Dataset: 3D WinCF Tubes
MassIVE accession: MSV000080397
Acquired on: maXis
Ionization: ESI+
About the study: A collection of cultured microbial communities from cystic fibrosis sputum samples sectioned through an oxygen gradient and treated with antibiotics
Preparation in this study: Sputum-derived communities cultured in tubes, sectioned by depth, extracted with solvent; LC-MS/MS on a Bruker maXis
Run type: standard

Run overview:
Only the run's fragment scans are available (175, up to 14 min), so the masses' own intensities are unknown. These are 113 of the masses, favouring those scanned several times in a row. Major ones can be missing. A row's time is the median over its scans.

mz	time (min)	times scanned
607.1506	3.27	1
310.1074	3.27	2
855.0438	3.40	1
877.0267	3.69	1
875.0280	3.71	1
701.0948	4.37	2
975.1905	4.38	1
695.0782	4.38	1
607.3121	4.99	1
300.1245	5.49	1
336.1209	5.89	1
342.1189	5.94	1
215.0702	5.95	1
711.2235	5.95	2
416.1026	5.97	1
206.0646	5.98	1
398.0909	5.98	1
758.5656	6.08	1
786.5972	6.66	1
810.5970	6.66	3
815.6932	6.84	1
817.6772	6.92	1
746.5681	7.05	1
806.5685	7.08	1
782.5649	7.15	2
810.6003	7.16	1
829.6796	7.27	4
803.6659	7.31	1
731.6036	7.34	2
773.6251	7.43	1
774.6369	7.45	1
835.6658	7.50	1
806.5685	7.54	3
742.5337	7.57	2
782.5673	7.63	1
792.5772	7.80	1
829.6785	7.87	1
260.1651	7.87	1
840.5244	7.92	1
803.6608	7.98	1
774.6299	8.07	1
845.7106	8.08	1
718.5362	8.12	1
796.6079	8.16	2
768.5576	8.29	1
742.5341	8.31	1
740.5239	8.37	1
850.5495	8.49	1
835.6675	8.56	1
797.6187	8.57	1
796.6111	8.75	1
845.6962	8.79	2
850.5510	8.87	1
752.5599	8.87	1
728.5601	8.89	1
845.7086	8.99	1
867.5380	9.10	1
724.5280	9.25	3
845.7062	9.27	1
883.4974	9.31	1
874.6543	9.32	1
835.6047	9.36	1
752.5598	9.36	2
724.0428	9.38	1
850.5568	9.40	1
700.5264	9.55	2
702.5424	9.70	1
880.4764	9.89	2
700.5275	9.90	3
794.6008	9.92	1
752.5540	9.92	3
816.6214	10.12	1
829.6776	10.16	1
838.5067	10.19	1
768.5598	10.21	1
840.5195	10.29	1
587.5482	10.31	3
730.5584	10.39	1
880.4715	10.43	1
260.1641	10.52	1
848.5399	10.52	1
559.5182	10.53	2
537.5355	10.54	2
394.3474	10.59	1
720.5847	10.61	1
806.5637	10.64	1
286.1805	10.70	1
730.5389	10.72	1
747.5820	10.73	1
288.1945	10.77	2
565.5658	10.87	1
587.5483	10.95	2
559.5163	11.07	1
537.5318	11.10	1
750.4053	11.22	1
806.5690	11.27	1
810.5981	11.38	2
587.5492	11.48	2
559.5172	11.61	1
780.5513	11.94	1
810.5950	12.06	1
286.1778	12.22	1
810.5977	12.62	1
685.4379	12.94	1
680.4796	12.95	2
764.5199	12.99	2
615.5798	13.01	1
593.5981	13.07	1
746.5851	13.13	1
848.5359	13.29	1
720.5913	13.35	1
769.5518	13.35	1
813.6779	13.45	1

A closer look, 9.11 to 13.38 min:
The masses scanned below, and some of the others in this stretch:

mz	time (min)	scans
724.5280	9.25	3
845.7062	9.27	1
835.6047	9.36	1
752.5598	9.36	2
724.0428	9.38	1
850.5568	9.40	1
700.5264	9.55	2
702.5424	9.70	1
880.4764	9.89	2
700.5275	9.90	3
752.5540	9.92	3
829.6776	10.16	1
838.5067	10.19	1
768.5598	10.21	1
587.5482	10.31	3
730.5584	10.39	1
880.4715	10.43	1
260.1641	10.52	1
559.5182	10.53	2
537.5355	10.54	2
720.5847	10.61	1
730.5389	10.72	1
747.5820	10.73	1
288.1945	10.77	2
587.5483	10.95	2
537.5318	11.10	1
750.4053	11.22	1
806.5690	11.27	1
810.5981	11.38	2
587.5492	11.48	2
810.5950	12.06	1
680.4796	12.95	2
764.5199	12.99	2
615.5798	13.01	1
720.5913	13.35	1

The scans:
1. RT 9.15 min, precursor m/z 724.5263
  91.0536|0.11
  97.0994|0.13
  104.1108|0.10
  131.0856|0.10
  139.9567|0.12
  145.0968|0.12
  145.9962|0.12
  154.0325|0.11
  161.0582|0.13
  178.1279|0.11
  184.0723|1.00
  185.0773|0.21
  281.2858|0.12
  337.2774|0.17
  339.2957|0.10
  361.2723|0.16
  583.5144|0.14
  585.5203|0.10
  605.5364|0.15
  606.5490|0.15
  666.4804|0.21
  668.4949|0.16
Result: Best ion formula, uncertain: C41H75NO7P+. Class: Glycerophospholipids.
Assigned peaks:
91.0536 C7H7+
131.0856 C10H11+
161.0582 C10H9O2+
361.2723 C23H37O3+
585.5203 C39H69O3+
666.4804 C38H69NO6P+ loss of C3H6O
668.4949 C38H71NO6P+ loss of C3H4O

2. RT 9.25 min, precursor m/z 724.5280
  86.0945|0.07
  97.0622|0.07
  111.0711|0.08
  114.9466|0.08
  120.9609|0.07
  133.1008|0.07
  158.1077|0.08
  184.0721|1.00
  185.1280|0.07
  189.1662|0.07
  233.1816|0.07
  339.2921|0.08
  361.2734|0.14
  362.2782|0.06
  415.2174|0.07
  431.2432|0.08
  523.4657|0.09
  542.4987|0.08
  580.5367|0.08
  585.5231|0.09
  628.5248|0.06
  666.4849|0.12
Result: Best ion formula, uncertain: C41H75NO7P+.
Assigned peaks:
133.1008 C10H13+
361.2734 C23H37O3+
585.5231 C39H69O3+
666.4849 C38H69NO6P+ loss of C3H6O

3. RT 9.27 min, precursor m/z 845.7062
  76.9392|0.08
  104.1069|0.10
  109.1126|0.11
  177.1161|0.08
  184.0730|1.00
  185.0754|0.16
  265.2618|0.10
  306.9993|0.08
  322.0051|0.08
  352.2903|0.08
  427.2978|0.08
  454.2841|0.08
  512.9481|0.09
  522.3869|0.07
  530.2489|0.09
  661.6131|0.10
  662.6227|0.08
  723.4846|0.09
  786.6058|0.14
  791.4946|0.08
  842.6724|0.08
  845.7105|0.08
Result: A weak lead: PC O-40:2, C48H94NO7P, [M+NH4]+. This scan alone may not settle the call.
Assigned peaks:
104.1069 C5H14NO+
265.2618 C17H33N2+
522.3869 C27H57NO6P+
661.6131 C43H81O4+
845.7105 C48H98N2O7P+ (precursor)

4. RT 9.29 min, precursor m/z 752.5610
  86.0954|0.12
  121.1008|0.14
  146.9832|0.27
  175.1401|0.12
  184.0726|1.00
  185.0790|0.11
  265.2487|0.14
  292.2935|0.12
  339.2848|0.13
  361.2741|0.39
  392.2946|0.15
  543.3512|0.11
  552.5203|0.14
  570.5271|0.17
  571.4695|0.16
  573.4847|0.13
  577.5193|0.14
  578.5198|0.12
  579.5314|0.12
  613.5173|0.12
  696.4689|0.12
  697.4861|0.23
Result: Best ion formula, uncertain: C43H79NO7P+. Class: Glycerophospholipids.
Assigned peaks:
86.0954 C5H12N+
121.1008 C9H13+
146.9832 C4H4O4P+
361.2741 C23H37O3+
571.4695 C37H63O4+
573.4847 C37H65O4+
577.5193 C37H69O4+
579.5314 C37H71O4+
613.5173 C40H69O4+

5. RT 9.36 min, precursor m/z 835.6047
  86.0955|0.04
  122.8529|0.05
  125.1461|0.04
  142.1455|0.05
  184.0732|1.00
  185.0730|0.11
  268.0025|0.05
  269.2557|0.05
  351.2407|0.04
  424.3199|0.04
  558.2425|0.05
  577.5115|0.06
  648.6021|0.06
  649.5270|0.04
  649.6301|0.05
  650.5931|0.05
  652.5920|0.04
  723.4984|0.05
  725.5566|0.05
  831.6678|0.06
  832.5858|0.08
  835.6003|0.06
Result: Best ion formula, uncertain: C48H85NO8P+. What was isolated is the M+1 isotope of that ion.

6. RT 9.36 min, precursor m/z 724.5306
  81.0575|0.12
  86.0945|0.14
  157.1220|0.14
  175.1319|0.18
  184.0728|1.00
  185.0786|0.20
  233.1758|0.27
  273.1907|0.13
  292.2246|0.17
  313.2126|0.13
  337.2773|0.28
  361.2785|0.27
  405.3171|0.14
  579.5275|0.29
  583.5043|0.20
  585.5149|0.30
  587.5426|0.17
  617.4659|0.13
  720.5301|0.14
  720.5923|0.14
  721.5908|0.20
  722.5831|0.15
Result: Best ion formula, uncertain: C41H75NO7P+.
Assigned peaks:
157.1220 C9H17O2+
175.1319 C9H19O3+
233.1758 C12H25O4+
292.2246 C18H30NO2+
583.5043 C39H67O3+
587.5426 C39H71O3+
617.4659 C38H66O4P+

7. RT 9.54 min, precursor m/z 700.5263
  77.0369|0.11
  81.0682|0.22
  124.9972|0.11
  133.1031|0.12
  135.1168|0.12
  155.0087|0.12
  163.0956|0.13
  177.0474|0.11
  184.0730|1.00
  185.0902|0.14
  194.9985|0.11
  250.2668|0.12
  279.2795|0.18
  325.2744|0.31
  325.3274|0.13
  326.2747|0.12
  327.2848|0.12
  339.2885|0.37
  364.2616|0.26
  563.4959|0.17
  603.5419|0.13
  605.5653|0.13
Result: Best ion formula, uncertain: C39H75NO7P+. Class: Glycerophospholipids.
Assigned peaks:
77.0369 C6H5+
81.0682 C6H9+
135.1168 C10H15+
155.0087 C3H8O5P+
163.0956 C7H15O4+
325.2744 C20H37O3+
339.2885 C21H39O3+

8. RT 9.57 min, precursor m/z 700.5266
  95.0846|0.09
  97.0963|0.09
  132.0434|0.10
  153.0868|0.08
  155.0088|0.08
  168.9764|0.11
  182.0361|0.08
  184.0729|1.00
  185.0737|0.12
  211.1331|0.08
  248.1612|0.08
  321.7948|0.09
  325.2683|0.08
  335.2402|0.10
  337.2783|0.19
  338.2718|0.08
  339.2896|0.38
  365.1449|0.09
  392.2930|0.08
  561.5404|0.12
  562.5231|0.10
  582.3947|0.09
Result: Best ion formula, uncertain: C39H75NO7P+.
Assigned peaks:
95.0846 C7H11+
132.0434 C8H6NO+
155.0088 C3H8O5P+
211.1331 C12H19O3+
339.2896 C21H39O3+
392.2930 C20H43NO4P+

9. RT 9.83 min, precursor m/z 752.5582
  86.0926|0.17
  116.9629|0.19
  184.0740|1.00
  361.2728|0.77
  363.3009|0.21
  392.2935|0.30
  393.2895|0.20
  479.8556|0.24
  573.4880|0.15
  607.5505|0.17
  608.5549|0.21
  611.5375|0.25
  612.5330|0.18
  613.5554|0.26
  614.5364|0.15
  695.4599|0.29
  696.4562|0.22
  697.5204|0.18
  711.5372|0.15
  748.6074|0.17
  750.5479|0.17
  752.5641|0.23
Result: Best ion formula, uncertain: C43H79NO7P+.
Assigned peaks:
361.2728 C23H37O3+
573.4880 C37H65O4+
611.5375 C41H71O3+
612.5330 C40H70NO3+
613.5554 C41H73O3+
697.5204 C40H74O7P+ loss of C3H5N
752.5641 C43H79NO7P+ (precursor)

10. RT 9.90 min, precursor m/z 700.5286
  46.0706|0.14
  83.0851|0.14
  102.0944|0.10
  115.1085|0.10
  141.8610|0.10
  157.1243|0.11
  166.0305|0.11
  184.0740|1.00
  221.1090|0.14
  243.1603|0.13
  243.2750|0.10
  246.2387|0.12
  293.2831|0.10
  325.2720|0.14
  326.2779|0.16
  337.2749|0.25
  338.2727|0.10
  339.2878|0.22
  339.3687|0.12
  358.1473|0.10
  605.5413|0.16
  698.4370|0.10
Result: Best ion formula, uncertain: C39H75NO7P+.
Assigned peaks:
83.0851 C6H11+
293.2831 C20H37O+
325.2720 C20H37O3+
339.2878 C21H39O3+

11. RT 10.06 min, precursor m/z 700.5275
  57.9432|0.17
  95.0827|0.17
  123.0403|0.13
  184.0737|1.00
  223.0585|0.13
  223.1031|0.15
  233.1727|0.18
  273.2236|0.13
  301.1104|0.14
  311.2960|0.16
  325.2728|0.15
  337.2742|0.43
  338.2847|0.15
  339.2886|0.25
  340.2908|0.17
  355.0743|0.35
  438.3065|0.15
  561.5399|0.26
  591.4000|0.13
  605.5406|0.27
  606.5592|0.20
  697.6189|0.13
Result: Best ion formula, uncertain: C39H75NO7P+. Class: Glycerophospholipids.
Assigned peaks:
233.1727 C12H25O4+
311.2960 C20H39O2+
325.2728 C20H37O3+
337.2742 C21H37O3+
338.2847 C24H36N+
339.2886 C21H39O3+

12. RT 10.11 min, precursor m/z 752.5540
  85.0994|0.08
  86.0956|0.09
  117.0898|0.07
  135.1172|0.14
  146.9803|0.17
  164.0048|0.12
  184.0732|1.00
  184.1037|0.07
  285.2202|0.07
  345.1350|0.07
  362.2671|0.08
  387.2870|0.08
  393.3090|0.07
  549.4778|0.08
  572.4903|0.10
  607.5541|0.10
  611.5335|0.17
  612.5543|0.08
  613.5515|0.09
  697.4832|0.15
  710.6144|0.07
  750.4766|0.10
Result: Best ion formula, uncertain: C43H79NO7P+.
Assigned peaks:
86.0956 C5H12N+
117.0898 C6H13O2+
135.1172 C10H15+
285.2202 C20H29O+
362.2671 C22H36NO3+
387.2870 C25H39O3+
393.3090 C21H46O4P+
613.5515 C41H73O3+

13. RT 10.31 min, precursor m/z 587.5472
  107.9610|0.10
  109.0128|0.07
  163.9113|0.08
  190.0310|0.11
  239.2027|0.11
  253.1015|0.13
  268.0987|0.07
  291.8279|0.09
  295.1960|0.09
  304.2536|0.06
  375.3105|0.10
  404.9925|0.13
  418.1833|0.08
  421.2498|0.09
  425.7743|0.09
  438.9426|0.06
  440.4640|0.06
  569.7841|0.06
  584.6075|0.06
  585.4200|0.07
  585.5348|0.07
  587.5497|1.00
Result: Ion formula C36H72N2NaO2+; adduct and structure open. Another ion of the same compound would help confirm this.

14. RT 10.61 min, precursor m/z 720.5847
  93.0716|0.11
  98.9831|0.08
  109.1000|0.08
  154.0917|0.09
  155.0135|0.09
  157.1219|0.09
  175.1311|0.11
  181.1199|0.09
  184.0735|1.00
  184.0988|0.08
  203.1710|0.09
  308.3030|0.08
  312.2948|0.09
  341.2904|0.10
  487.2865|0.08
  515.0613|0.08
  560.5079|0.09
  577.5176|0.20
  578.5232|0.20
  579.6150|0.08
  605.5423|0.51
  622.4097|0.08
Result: A weak lead: PC O-32:0, C40H82NO7P, [M+H]+. This scan alone may not settle the call.
Assigned peaks:
98.9831 H4O4P+
109.1000 C8H13+
157.1219 C9H17O2+
175.1311 C9H19O3+
577.5176 C37H69O4+
578.5232 C33H73NO4P+

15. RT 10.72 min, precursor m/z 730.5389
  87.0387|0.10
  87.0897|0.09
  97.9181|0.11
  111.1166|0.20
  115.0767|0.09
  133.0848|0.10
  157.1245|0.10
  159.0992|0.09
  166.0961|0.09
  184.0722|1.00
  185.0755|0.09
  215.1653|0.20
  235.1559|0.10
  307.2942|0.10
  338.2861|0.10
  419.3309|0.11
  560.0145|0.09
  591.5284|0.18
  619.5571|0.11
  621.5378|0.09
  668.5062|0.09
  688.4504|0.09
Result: phosphatidylcholine; PC 32:2; C40H76NO8P; [M+H]+.
Assigned peaks:
111.1166 C8H15+

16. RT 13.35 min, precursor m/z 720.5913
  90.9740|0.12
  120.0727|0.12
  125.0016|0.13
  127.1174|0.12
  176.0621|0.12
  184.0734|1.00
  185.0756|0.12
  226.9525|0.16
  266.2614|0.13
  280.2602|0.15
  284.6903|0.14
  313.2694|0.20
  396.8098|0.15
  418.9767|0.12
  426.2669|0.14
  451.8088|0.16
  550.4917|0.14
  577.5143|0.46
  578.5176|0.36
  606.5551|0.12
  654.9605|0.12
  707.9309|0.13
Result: Lipid: PC O-32:0 (C40H82NO7P, [M+H]+).
Assigned peaks:
280.2602 C18H34NO+
550.4917 C31H69NO4P+
577.5143 C37H69O4+
606.5551 C35H77NO4P+

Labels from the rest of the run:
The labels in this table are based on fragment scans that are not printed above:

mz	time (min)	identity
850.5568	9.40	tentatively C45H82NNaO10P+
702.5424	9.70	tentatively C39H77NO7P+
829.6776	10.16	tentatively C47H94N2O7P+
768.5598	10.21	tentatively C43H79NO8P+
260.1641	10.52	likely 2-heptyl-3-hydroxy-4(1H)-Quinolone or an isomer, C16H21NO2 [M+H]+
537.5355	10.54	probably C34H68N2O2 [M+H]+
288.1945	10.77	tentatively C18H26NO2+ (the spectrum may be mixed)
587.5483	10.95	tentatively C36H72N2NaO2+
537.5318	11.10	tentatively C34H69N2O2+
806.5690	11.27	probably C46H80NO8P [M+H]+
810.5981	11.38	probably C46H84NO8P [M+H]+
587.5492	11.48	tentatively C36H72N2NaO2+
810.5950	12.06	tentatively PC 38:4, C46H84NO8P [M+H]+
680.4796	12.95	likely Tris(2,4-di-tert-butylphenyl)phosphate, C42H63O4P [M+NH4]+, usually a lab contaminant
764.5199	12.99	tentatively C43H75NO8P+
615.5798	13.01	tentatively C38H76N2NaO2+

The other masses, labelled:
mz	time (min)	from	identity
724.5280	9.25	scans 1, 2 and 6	tentatively C41H75NO7P+
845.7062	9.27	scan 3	tentatively PC O-40:2, C48H94NO7P [M+NH4]+
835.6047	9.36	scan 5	perhaps an isotope peak of C48H85NO8P+
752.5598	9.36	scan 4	tentatively C43H79NO7P+
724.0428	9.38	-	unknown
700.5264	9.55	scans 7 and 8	tentatively C39H75NO7P+
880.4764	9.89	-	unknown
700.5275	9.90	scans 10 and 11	tentatively C39H75NO7P+
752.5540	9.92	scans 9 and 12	tentatively C43H79NO7P+
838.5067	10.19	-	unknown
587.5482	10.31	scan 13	probably C36H72N2NaO2+
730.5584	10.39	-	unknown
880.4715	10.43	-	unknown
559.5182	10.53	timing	probably [M+Na]+ of the molecule that gives 537.5355 (C34H68N2O2)
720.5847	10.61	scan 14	tentatively PC O-32:0, C40H82NO7P [M+H]+
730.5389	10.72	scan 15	PC 32:2, C40H76NO8P [M+H]+
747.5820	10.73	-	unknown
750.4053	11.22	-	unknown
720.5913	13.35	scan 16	PC O-32:0, C40H82NO7P [M+H]+

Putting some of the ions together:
- At 10.54 min, 2 masses probably come from one molecule, C34H68N2O2: 537.5355 [M+H]+ and 559.5182 [M+Na]+.